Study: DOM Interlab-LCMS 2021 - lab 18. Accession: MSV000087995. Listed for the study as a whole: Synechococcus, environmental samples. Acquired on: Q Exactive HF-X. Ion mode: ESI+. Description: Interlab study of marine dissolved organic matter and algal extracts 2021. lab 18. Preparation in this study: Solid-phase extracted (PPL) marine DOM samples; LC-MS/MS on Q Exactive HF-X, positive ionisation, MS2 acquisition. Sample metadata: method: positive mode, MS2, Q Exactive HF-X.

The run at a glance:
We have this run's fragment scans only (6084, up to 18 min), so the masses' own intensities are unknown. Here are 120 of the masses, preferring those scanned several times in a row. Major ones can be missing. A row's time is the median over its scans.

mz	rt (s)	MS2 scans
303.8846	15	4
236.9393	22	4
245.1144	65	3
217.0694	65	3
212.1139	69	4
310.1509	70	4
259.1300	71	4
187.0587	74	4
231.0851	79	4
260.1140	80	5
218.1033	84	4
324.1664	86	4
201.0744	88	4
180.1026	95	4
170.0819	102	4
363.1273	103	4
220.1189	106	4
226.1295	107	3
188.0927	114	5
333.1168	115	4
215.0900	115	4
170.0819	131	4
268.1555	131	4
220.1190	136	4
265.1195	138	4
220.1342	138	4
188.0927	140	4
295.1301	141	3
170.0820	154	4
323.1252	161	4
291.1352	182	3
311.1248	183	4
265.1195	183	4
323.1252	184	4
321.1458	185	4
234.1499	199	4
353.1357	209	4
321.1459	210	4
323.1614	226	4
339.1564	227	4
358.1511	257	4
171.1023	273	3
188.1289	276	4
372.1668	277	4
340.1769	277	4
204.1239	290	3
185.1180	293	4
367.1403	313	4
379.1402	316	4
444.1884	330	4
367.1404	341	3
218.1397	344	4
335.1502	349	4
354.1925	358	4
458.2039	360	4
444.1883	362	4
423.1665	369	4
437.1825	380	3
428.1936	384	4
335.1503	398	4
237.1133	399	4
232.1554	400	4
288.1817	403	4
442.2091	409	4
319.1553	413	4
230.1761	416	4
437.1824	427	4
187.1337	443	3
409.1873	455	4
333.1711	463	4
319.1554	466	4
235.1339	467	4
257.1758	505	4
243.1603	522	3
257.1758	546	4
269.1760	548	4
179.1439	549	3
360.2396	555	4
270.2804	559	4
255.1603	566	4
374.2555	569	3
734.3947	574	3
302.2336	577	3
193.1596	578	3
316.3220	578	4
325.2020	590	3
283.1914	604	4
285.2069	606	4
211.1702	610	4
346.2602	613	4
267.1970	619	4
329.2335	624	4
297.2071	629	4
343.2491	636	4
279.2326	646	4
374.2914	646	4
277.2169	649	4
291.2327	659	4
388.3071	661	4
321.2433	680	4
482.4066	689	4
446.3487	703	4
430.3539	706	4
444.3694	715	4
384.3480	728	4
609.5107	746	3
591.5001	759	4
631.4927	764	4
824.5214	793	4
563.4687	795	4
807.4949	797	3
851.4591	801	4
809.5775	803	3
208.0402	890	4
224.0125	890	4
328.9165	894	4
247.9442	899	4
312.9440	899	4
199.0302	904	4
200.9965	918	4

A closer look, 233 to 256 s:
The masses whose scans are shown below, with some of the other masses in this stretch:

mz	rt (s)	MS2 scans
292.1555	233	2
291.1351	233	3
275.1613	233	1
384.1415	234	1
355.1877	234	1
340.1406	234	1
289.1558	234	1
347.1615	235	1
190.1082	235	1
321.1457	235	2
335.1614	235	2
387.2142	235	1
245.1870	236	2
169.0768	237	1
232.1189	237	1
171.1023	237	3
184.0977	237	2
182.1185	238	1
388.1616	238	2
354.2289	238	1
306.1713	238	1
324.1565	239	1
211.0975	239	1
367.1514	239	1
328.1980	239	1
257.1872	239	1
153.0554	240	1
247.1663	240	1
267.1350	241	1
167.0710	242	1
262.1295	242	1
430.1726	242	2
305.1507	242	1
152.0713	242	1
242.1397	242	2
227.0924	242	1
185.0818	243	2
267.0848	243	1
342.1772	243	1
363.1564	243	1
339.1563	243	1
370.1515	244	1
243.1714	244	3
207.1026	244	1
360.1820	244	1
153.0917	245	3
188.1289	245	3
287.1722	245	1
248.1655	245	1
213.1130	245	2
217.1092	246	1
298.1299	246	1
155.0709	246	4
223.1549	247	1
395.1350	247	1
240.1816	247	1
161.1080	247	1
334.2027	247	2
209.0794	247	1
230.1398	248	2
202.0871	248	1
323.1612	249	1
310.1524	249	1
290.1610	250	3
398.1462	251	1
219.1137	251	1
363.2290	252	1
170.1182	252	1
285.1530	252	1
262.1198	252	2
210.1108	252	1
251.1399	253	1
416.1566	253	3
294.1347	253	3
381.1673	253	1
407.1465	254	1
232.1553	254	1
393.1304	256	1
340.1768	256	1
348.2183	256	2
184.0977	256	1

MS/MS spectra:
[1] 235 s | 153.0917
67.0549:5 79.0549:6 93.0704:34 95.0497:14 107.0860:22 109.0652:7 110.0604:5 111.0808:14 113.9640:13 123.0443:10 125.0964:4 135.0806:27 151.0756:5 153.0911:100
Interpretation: Ion formula C9H13O2+; adduct and structure open. (p = 1.00).
Annotated peaks: 153.0911 C9H13O2+ (precursor); 135.0806 C9H11O+ loss of H2O; 125.0964 C8H13O+ loss of CO; 123.0443 C7H7O2+ loss of C2H6; 111.0808 C7H11O+ loss of C2H2O; 109.0652 C7H9O+ loss of C2H4O; 107.0860 C8H11+ loss of CH2O2; 95.0497 C6H7O+ loss of C3H6O; 93.0704 C7H9+ loss of C2H4O2; 79.0549 C6H7+ loss of C3H6O2; 67.0549 C5H7+ loss of C4H6O2

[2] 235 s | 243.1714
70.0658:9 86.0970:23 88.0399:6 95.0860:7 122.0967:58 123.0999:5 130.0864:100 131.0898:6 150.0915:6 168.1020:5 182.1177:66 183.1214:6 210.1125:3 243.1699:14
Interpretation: Ion C12H23N2O3+, likely [M+H]+ of C12H22N2O3; structure open. (p = 0.92). Likely class: Carboxylic acids and derivatives.
Ranked candidates for C12H22N2O3 [M+H]+: CCC(C)C(N)C(=O)N1CCCC1C(=O)OC (in silico) 13%; not listed 87%
Annotated peaks: 243.1699 C12H23N2O3+ (precursor); 182.1177 C10H16NO2+ loss of C2H7NO; 168.1020 C9H14NO2+ loss of C3H9NO; 150.0915 C9H12NO+; 130.0864 C6H12NO2+ loss of C6H11NO; 122.0967 C8H12N+ loss of C4H11NO3; 95.0860 C7H11+ loss of C5H12N2O3; 88.0399 C3H6NO2+ loss of C9H17NO; 86.0970 C5H12N+ loss of C7H11NO3; 70.0658 C4H8N+ loss of C8H15NO3

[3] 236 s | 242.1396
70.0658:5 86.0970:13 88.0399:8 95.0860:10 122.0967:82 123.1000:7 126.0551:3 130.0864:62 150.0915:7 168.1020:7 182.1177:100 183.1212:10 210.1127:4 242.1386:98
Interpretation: Ion formula C12H20NO4+; adduct and structure open. (p = 1.00). Likely class: Carboxylic acids and derivatives.
Annotated peaks: 242.1386 C12H20NO4+ (precursor); 210.1127 C11H16NO3+ loss of CH4O; 182.1177 C10H16NO2+ loss of C2H4O2; 168.1020 C9H14NO2+ loss of C3H6O2; 150.0915 C9H12NO+ loss of C3H8O3; 130.0864 C6H12NO2+ loss of C6H8O2; 122.0967 C8H12N+ loss of C4H8O4; 95.0860 C7H11+ loss of C5H9NO4; 88.0399 C3H6NO2+ loss of C9H14O2; 86.0970 C5H12N+ loss of C7H8O4; 70.0658 C4H8N+ loss of C8H12O4

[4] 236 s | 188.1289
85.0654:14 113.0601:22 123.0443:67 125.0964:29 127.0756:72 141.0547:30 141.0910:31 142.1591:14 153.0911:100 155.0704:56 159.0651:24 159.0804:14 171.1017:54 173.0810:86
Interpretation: Ion C9H18NO3+, likely [M+NH4]+ of C9H14O3; structure open. (p = 0.96).
Annotated peaks: 171.1017 C9H15O3+ loss of NH3; 153.0911 C9H13O2+ loss of H2O + NH3; 141.0910 C8H13O2+ loss of CH5NO; 127.0756 C7H11O2+ loss of C2H7NO; 125.0964 C8H13O+ loss of CH5NO2; 113.0601 C6H9O2+ loss of C3H9NO; 85.0654 C5H9O+ loss of C4H9NO2

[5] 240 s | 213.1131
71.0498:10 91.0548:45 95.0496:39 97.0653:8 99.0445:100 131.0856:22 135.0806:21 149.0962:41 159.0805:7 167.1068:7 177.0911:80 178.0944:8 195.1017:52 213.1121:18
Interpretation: Ion formula C11H17O4+; adduct and structure open. (p = 1.00).
Annotated peaks: 213.1121 C11H17O4+ (precursor); 195.1017 C11H15O3+ loss of H2O; 177.0911 C11H13O2+ loss of 2 H2O; 167.1068 C10H15O2+ loss of CH2O2; 159.0805 C11H11O+ loss of 3 H2O; 149.0962 C10H13O+ loss of CH2O2 + H2O; 135.0806 C9H11O+ loss of C2H6O3; 131.0856 C10H11+; 99.0445 C5H7O2+ loss of C6H10O2; 97.0653 C6H9O+ loss of C5H8O3; 95.0496 C6H7O+ loss of C5H10O3; 91.0548 C7H7+ loss of C4H10O4; 71.0498 C4H7O+ loss of C7H10O3

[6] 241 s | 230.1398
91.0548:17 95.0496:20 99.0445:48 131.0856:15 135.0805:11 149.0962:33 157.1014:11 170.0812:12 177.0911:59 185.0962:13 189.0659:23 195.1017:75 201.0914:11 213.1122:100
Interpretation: Ion formula C11H20NO4+; adduct and structure open. (p = 1.00).
Annotated peaks: 213.1122 C11H17O4+ loss of NH3; 195.1017 C11H15O3+ loss of H2O + NH3; 177.0911 C11H13O2+ loss of 2 H2O + NH3; 170.0812 C8H12NO3+ loss of C3H8O; 149.0962 C10H13O+; 135.0805 C9H11O+; 131.0856 C10H11+; 99.0445 C5H7O2+ loss of C6H13NO2; 95.0496 C6H7O+ loss of C5H13NO3; 91.0548 C7H7+

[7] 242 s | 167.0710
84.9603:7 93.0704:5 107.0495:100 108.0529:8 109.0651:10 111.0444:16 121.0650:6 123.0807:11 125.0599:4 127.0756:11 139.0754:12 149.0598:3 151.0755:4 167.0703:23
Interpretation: Ion formula C9H11O3+; adduct and structure open. (p = 1.00).
Annotated peaks: 167.0703 C9H11O3+ (precursor); 139.0754 C8H11O2+ loss of CO; 125.0599 C7H9O2+ loss of C2H2O; 123.0807 C8H11O+ loss of CO2; 121.0650 C8H9O+ loss of CH2O2; 111.0444 C6H7O2+ loss of C3H4O; 109.0651 C7H9O+ loss of C2H2O2; 107.0495 C7H7O+ loss of C2H4O2; 93.0704 C7H9+ loss of C2H2O3

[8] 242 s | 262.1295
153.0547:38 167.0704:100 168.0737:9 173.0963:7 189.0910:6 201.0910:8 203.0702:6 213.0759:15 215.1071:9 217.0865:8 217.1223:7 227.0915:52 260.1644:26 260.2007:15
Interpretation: Ion C11H20NO6+, likely [M+NH4]+ of C11H16O6; structure open. (p = 0.99).
Annotated peaks: 227.0915 C11H15O5+ loss of H2O + NH3; 213.0759 C10H13O5+; 167.0704 C9H11O3+; 153.0547 C8H9O3+

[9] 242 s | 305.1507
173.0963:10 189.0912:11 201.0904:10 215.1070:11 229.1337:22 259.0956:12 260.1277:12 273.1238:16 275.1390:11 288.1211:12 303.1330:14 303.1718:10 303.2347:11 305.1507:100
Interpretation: Best ion formula, uncertain: C16H21N2O4+.

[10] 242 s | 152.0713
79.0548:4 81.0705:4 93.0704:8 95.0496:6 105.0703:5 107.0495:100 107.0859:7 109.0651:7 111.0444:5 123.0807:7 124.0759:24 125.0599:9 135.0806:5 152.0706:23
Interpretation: Ion C8H10NO2+, likely [M+H]+ of C8H9NO2; structure open. (p = 0.96).
Ranked candidates for C8H9NO2 [M+H]+: 4-Hydroxyphenylacetamide, NC(=O)Cc1ccc(O)cc1 3%; 4,5,6,7-tetrahydroisoindole-1,3-dione, O=C1NC(=O)C2=C1CCCC2 3%; 2-(2-hydroxyphenyl)acetamide, NC(=O)Cc1ccccc1O 3%; 2-Phenoxyacetamide, NC(=O)COc1ccccc1 3%; not listed 88%
Annotated peaks: 152.0706 C8H10NO2+ (precursor); 125.0599 C7H9O2+ loss of HCN; 124.0759 C7H10NO+ loss of CO; 111.0444 C6H7O2+ loss of C2H3N; 109.0651 C7H9O+ loss of HNCO; 107.0495 C7H7O+ loss of CH3NO; 95.0496 C6H7O+ loss of C2H3NO; 93.0704 C7H9+ loss of CHNO2

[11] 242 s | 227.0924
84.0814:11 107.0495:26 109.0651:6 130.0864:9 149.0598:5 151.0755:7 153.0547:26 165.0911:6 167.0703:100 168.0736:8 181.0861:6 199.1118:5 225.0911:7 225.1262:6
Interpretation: Elutes with scan 8, and together they fit one molecule, C11H16O6, as [M+NH4]+ there and [M+H-H2O]+ here. That would make the ion C11H15O5+.
Annotated peaks: 181.0861 C10H13O3+ loss of CH2O2; 167.0703 C9H11O3+ loss of C2H4O2; 165.0911 C10H13O2+ loss of CH2O3; 153.0547 C8H9O3+ loss of C3H6O2; 151.0755 C9H11O2+ loss of C2H4O3; 149.0598 C9H9O2+ loss of C2H6O3; 109.0651 C7H9O+ loss of C4H6O4; 107.0495 C7H7O+ loss of C4H8O4

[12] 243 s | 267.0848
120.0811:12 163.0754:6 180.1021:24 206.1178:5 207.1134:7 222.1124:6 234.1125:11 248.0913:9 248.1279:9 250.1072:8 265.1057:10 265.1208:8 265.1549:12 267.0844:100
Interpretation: Elutes with scan 8, and together they fit one molecule, C11H16O6, as [M+NH4]+ there and [M+Na]+ here. Going by this scan only: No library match. Formula: undetermined. By mass alone: 120.0811 C8H10N+. Possible markers: 120.0811 (phenylalanine immonium).

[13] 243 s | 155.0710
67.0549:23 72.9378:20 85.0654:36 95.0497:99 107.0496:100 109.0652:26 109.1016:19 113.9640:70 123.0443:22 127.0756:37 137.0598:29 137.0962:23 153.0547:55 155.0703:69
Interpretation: Ion formula C8H11O3+; adduct and structure open. (p = 1.00).
Annotated peaks: 155.0703 C8H11O3+ (precursor); 137.0598 C8H9O2+ loss of H2O; 127.0756 C7H11O2+ loss of CO; 123.0443 C7H7O2+ loss of CH4O; 109.0652 C7H9O+ loss of CH2O2; 107.0496 C7H7O+ loss of CH4O2; 95.0497 C6H7O+ loss of C2H4O2; 85.0654 C5H9O+ loss of C3H2O2; 67.0549 C5H7+ loss of C3H4O3

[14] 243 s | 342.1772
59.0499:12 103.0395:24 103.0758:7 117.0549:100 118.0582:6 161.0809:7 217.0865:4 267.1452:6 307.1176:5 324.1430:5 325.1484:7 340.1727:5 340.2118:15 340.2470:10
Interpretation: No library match. Tentative formulas, best first: C13H28NO9+, score 0.74. If right, neutral C13H24O9, [M+NH4]+. Assuming C13H28NO9+: assigned product ions: 267.1452 C11H23O7+, 161.0809 C7H13O4+, 117.0549 C5H9O3+, 103.0758 C5H11O2+, 103.0395 C4H7O3+, 59.0499 C3H7O+.

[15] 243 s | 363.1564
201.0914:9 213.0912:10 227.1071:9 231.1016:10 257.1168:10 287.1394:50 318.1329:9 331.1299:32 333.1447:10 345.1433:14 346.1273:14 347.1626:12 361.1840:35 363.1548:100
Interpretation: Best ion formula, uncertain: C18H23N2O6+. (p = 0.52).
Annotated peaks: 363.1548 C18H23N2O6+ (precursor); 333.1447 C17H21N2O5+ loss of CH2O; 331.1299 C17H19N2O5+ loss of CH4O; 318.1329 C17H20NO5+ loss of CH3NO; 287.1394 C16H19N2O3+ loss of C2H4O3; 257.1168 C16H17O3+ loss of C2H6N2O3; 231.1016 C14H15O3+ loss of C4H8N2O3; 227.1071 C15H15O2+ loss of C3H8N2O4; 213.0912 C14H13O2+ loss of C4H10N2O4; 201.0914 C13H13O2+ loss of C5H10N2O4

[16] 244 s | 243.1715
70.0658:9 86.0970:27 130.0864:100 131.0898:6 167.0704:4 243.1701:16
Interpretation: Ion C12H23N2O3+, likely [M+H]+ of C12H22N2O3; structure open. (p = 0.94). Likely class: Carboxylic acids and derivatives.
Annotated peaks: 243.1701 C12H23N2O3+ (precursor); 130.0864 C6H12NO2+ loss of C6H11NO; 86.0970 C5H12N+ loss of C7H11NO3; 70.0658 C4H8N+ loss of C8H15NO3

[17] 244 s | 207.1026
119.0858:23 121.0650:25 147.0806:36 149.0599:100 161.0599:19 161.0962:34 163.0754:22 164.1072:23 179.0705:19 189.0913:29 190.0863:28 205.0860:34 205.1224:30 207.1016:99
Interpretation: Ion formula C12H15O3+; adduct and structure open. (p = 1.00).
Annotated peaks: 207.1016 C12H15O3+ (precursor); 189.0913 C12H13O2+ loss of H2O; 179.0705 C10H11O3+ loss of C2H4; 163.0754 C10H11O2+ loss of C2H4O; 161.0962 C11H13O+ loss of CH2O2; 161.0599 C10H9O2+ loss of C2H6O; 149.0599 C9H9O2+ loss of C3H6O; 147.0806 C10H11O+ loss of C2H4O2; 121.0650 C8H9O+ loss of C4H6O2; 119.0858 C9H11+ loss of C3H4O3

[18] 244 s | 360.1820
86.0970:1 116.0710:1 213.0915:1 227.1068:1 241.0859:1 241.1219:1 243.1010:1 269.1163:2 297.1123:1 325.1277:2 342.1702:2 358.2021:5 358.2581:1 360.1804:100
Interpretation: Best ion formula, uncertain: C20H26NO5+. (p = 0.81).
Annotated peaks: 360.1804 C20H26NO5+ (precursor); 342.1702 C20H24NO4+ loss of H2O; 297.1123 C18H17O4+; 241.1219 C16H17O2+ loss of C4H9NO3; 241.0859 C15H13O3+ loss of C5H13NO2; 227.1068 C15H15O2+ loss of C5H11NO3; 213.0915 C14H13O2+ loss of C6H13NO3; 116.0710 C5H10NO2+; 86.0970 C5H12N+

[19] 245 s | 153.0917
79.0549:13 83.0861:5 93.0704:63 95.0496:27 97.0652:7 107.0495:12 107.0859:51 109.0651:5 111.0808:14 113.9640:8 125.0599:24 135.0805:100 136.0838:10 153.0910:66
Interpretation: Ion formula C9H13O2+; adduct and structure open. (p = 1.00).
Annotated peaks: 153.0910 C9H13O2+ (precursor); 135.0805 C9H11O+ loss of H2O; 125.0599 C7H9O2+ loss of C2H4; 111.0808 C7H11O+ loss of C2H2O; 109.0651 C7H9O+ loss of C2H4O; 107.0859 C8H11+ loss of CH2O2; 107.0495 C7H7O+ loss of C2H6O; 97.0652 C6H9O+ loss of C3H4O; 95.0496 C6H7O+ loss of C3H6O; 93.0704 C7H9+ loss of C2H4O2; 83.0861 C6H11+ loss of C3H2O2; 79.0549 C6H7+ loss of C3H6O2

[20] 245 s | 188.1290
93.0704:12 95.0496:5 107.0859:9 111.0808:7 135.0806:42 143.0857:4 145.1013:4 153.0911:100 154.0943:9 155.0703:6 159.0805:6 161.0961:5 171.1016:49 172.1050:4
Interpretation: Ion C9H18NO3+, likely [M+NH4]+ of C9H14O3; structure open. (p = 0.94). Likely class: Lactones.
Ranked candidates for C9H14O3 [M+NH4]+: 5-(4-oxopentyl)oxolan-2-one, CC(=O)CCCC1CCC(=O)O1 22%; 6-(3-oxobutyl)oxan-2-one, CC(=O)CCC1CCCC(=O)O1 4%; not listed 74%
Annotated peaks: 171.1016 C9H15O3+ loss of NH3; 153.0911 C9H13O2+ loss of H2O + NH3; 135.0806 C9H11O+ loss of 2 H2O + NH3; 111.0808 C7H11O+ loss of C2H7NO2; 107.0859 C8H11+; 95.0496 C6H7O+; 93.0704 C7H9+

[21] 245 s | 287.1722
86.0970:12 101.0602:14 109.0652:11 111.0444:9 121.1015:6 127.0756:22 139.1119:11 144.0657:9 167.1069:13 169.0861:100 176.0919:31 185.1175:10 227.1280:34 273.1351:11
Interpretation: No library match. Tentative formulas, best first: C12H23N4O4+, score 0.29. By mass alone: 144.0657 C6H10NO3+, 121.1015 C9H13+, 111.0444 C6H7O2+, 109.0652 C7H9O+, 101.0602 C5H9O2+, 86.0970 C5H12N+.

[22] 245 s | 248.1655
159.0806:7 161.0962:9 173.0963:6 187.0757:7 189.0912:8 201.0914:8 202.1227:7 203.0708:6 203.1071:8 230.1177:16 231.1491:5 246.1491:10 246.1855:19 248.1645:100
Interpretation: Best ion formula, uncertain: C15H22NO2+. (p = 0.85).
Annotated peaks: 248.1645 C15H22NO2+ (precursor); 203.1071 C13H15O2+ loss of C2H7N; 202.1227 C13H16NO+ loss of C2H6O; 189.0912 C12H13O2+ loss of C3H9N; 173.0963 C12H13O+ loss of C3H9NO; 161.0962 C11H13O+ loss of C4H9NO; 159.0806 C11H11O+ loss of C4H11NO

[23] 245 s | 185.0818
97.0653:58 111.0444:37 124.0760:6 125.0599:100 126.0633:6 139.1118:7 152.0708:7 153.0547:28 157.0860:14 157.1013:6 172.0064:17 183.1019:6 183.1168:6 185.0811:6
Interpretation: Ion formula C9H13O4+; adduct and structure open. (p = 1.00).
Annotated peaks: 185.0811 C9H13O4+ (precursor); 157.0860 C8H13O3+ loss of CO; 153.0547 C8H9O3+ loss of CH4O; 125.0599 C7H9O2+ loss of C2H4O2; 111.0444 C6H7O2+ loss of C3H6O2; 97.0653 C6H9O+ loss of C3H4O3

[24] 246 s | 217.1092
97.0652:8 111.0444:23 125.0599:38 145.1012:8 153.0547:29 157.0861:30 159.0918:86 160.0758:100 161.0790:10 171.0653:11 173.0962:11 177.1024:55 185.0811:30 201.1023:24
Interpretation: Best ion formula, uncertain: C10H17O5+. A better scan would help confirm this. Much of the strong signal is not assigned to this ion.

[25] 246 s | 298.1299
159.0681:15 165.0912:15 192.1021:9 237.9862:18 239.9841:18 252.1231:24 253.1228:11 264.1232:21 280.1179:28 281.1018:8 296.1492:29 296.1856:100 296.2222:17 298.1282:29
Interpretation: Best ion formula, uncertain: C14H20NO6+.

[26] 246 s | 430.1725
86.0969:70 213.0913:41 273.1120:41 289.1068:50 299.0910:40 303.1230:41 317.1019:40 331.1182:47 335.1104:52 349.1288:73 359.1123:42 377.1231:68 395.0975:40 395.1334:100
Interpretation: Best ion formula, uncertain: C19H28NO10+. (p = 0.86).
Annotated peaks: 395.1334 C19H23O9+ loss of H2O + NH3; 377.1231 C19H21O8+ loss of 2 H2O + NH3; 359.1123 C19H19O7+; 349.1288 C18H21O7+; 331.1182 C18H19O6+; 317.1019 C17H17O6+; 303.1230 C17H19O5+; 299.0910 C17H15O5+; 289.1068 C16H17O5+; 273.1120 C16H17O4+; 213.0913 C14H13O2+; 86.0969 C5H12N+

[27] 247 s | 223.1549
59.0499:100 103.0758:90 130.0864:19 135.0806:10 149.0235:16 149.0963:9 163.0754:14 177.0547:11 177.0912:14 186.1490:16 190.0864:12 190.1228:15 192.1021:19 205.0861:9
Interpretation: [M+H]+ of C10H22O5; probably Tetraglyme, COCCOCCOCCOCCOC or a near isomer. (p = 0.87). Likely class: Organooxygen compounds.
Ranked candidates for C10H22O5 [M+H]+: Tetraglyme, COCCOCCOCCOCCOC 12%; not listed 88%
Annotated peaks: 135.0806 C9H11O+; 103.0758 C5H11O2+ loss of C5H12O3; 59.0499 C3H7O+ loss of C7H16O4

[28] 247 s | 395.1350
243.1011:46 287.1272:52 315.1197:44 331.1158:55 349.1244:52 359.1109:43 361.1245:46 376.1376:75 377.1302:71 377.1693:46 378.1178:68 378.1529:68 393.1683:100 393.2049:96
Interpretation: Best ion formula, uncertain: C19H23O9+.

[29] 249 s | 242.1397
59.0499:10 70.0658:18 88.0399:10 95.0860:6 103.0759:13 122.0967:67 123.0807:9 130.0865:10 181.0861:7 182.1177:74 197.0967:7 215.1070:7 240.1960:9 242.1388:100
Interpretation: Ion C12H20NO4+, likely [M+H]+ of C12H19NO4; structure open. (p = 0.96).
Ranked candidates for C12H19NO4 [M+H]+: C=C(C)C1CNC(C(=O)OC)C1CC(=O)OC 16%; not listed 84%
Annotated peaks: 242.1388 C12H20NO4+ (precursor); 182.1177 C10H16NO2+ loss of C2H4O2; 181.0861 C10H13O3+ loss of C2H7NO; 130.0865 C6H12NO2+ loss of C6H8O2; 123.0807 C8H11O+ loss of C4H9NO3; 122.0967 C8H12N+ loss of C4H8O4; 103.0759 C5H11O2+ loss of C7H9NO2; 95.0860 C7H11+ loss of C5H9NO4; 88.0399 C3H6NO2+ loss of C9H14O2; 70.0658 C4H8N+ loss of C8H12O4; 59.0499 C3H7O+ loss of C9H13NO3

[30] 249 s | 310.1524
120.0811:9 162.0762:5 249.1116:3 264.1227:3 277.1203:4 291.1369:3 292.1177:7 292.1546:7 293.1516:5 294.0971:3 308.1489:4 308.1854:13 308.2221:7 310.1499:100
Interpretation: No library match. Formula: undetermined. By mass alone: 120.0811 C8H10N+. Possible markers: 120.0811 (phenylalanine immonium).

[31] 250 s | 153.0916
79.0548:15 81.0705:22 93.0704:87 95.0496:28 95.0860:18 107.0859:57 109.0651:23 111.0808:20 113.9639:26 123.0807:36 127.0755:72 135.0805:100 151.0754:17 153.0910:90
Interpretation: Ion formula C9H13O2+; adduct and structure open. (p = 1.00).
Annotated peaks: 153.0910 C9H13O2+ (precursor); 135.0805 C9H11O+ loss of H2O; 127.0755 C7H11O2+ loss of C2H2; 123.0807 C8H11O+ loss of CH2O; 111.0808 C7H11O+ loss of C2H2O; 109.0651 C7H9O+ loss of C2H4O; 107.0859 C8H11+ loss of CH2O2; 95.0860 C7H11+ loss of C2H2O2; 95.0496 C6H7O+ loss of C3H6O; 93.0704 C7H9+ loss of C2H4O2; 81.0705 C6H9+ loss of C3H4O2; 79.0548 C6H7+ loss of C3H6O2

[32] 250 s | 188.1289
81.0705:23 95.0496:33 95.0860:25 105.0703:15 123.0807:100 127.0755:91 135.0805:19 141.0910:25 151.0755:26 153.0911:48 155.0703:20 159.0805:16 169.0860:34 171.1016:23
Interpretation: Ion C9H18NO3+, likely [M+NH4]+ of C9H14O3; structure open. (p = 0.98).
Annotated peaks: 171.1016 C9H15O3+ loss of NH3; 153.0911 C9H13O2+ loss of H2O + NH3; 141.0910 C8H13O2+ loss of CH5NO; 135.0805 C9H11O+ loss of 2 H2O + NH3; 127.0755 C7H11O2+ loss of C2H7NO; 123.0807 C8H11O+; 105.0703 C8H9+; 95.0860 C7H11+ loss of C2H7NO3; 95.0496 C6H7O+; 81.0705 C6H9+ loss of C3H9NO3

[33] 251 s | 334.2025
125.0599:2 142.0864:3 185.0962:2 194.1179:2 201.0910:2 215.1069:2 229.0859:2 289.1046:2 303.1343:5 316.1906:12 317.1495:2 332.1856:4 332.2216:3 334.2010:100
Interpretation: Ion formula C19H28NO4+; adduct and structure open. (p = 0.93).
Ranked candidates for C19H27NO4 [M+H]+: Drotebanol, COc1ccc2c(c1OC)C13CCN(C)C(C2)C1(O)CCC(O)C3 23%; not listed 77%
Annotated peaks: 334.2010 C19H28NO4+ (precursor); 316.1906 C19H26NO3+ loss of H2O; 215.1069 C14H15O2+ loss of C5H13NO2; 201.0910 C13H13O2+ loss of C6H15NO2; 194.1179 C11H16NO2+ loss of C8H12O2; 185.0962 C13H13O+ loss of C6H15NO3; 142.0864 C7H12NO2+ loss of C12H16O2; 125.0599 C7H9O2+

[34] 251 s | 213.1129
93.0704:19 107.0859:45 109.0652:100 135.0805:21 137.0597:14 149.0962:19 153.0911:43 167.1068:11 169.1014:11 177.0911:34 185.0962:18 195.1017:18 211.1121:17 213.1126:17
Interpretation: Ion C11H17O4+, likely [M+H]+ of C11H16O4; structure open. (p = 0.84).
Annotated peaks: 213.1126 C11H17O4+ (precursor); 195.1017 C11H15O3+ loss of H2O; 177.0911 C11H13O2+ loss of 2 H2O; 167.1068 C10H15O2+ loss of CH2O2; 153.0911 C9H13O2+ loss of C2H4O2; 149.0962 C10H13O+ loss of CH2O2 + H2O; 137.0597 C8H9O2+ loss of C3H8O2; 135.0805 C9H11O+ loss of C2H6O3; 109.0652 C7H9O+ loss of C4H8O3; 107.0859 C8H11+ loss of C3H6O4; 93.0704 C7H9+ loss of C4H8O4

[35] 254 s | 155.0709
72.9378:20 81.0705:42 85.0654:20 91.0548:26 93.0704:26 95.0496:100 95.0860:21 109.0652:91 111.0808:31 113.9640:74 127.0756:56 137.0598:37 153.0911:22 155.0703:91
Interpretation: Ion formula C8H11O3+; adduct and structure open. (p = 0.99).
Annotated peaks: 155.0703 C8H11O3+ (precursor); 137.0598 C8H9O2+ loss of H2O; 127.0756 C7H11O2+ loss of CO; 111.0808 C7H11O+ loss of CO2; 109.0652 C7H9O+ loss of CH2O2; 95.0496 C6H7O+ loss of C2H4O2; 93.0704 C7H9+ loss of CH2O3; 91.0548 C7H7+ loss of CH2O2 + H2O; 85.0654 C5H9O+ loss of C3H2O2; 81.0705 C6H9+ loss of C2H2O3

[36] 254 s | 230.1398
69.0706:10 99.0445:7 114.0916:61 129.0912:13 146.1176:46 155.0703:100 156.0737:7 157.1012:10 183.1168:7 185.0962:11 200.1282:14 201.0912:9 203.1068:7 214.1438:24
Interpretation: Ion formula C11H20NO4+; adduct and structure open. (p = 1.00).
Annotated peaks: 200.1282 C10H18NO3+ loss of CH2O; 155.0703 C8H11O3+ loss of C3H9NO; 129.0912 C7H13O2+ loss of C4H7NO2; 99.0445 C5H7O2+ loss of C6H13NO2; 69.0706 C5H9+ loss of C6H11NO4

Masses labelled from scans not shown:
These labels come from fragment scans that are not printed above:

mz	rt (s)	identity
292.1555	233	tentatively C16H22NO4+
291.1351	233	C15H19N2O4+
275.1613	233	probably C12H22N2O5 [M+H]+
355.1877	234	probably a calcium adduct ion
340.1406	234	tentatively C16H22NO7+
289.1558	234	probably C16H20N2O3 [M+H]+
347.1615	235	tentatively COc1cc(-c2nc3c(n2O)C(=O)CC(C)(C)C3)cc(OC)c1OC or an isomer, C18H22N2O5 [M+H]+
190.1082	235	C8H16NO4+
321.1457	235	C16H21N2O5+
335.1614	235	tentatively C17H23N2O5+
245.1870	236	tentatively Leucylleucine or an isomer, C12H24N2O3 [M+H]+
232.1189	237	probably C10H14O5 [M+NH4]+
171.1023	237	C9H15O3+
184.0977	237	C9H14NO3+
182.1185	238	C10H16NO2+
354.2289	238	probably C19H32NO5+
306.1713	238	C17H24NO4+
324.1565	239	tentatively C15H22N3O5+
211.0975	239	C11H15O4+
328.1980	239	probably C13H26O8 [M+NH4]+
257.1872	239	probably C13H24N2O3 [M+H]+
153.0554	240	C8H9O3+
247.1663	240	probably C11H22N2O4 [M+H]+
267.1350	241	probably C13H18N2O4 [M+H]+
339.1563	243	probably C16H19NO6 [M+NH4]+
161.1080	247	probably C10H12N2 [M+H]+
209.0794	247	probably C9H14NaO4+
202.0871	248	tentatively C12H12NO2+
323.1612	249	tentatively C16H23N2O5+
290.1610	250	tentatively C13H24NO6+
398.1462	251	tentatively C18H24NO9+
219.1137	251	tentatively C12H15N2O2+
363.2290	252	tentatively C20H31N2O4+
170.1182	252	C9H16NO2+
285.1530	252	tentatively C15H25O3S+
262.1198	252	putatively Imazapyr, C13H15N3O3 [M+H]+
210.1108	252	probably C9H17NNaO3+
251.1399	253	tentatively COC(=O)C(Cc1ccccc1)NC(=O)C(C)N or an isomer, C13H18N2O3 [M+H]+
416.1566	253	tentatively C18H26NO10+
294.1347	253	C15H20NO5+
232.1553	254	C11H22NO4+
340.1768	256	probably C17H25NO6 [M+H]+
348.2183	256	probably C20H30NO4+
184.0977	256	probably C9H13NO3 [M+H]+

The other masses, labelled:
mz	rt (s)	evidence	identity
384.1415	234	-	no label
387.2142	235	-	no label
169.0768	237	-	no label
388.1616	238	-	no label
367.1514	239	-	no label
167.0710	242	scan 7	C9H11O3+
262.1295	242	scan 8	probably C11H16O6 [M+NH4]+
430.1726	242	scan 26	tentatively C19H28NO10+
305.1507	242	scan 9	tentatively C16H21N2O4+
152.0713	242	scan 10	probably C8H9NO2 [M+H]+
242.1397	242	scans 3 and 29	probably C12H19NO4 [M+H]+
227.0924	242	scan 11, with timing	probably [M+H-H2O]+ of the molecule that gives 262.1295 (C11H16O6)
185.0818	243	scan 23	C9H13O4+
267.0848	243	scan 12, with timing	probably [M+Na]+ of the molecule that gives 262.1295 (C11H16O6)
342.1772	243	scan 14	no label
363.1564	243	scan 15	tentatively C18H23N2O6+
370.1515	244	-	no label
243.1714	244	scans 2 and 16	probably C12H22N2O3 [M+H]+
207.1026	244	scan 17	C12H15O3+
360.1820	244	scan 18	tentatively C20H26NO5+
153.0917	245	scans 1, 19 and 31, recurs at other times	C9H13O2+ (perhaps background, or a peak's tail)
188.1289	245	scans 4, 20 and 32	probably C9H14O3 [M+NH4]+
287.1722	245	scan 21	no label
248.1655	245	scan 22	tentatively C15H22NO2+
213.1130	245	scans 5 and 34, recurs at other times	probably C11H16O4 [M+H]+ (perhaps background, or a peak's tail)
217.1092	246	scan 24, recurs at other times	tentatively C10H17O5+ (the spectrum may be mixed) (perhaps background, or a peak's tail)
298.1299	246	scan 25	tentatively C14H20NO6+
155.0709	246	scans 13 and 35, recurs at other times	C8H11O3+ (perhaps background, or a peak's tail)
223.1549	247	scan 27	likely Tetraglyme or an isomer, C10H22O5 [M+H]+, usually a lab contaminant
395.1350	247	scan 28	tentatively C19H23O9+
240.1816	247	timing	probably [M+NH4]+ of the molecule that gives 223.1549 (likely Tetraglyme or an isomer), usually a lab contaminant
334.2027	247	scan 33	C19H28NO4+
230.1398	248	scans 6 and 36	C11H20NO4+
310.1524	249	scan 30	no label
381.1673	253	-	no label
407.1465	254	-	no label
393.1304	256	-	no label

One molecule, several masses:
- At 242 s, 3 masses probably come from one molecule, C11H16O6: 262.1295 [M+NH4]+, 267.0848 [M+Na]+ and 227.0924 [M+H-H2O]+.
- At 247 s, 2 masses probably come from one molecule, likely Tetraglyme or an isomer (C10H22O5), usually a lab contaminant: 223.1549 [M+H]+ and 240.1816 [M+NH4]+.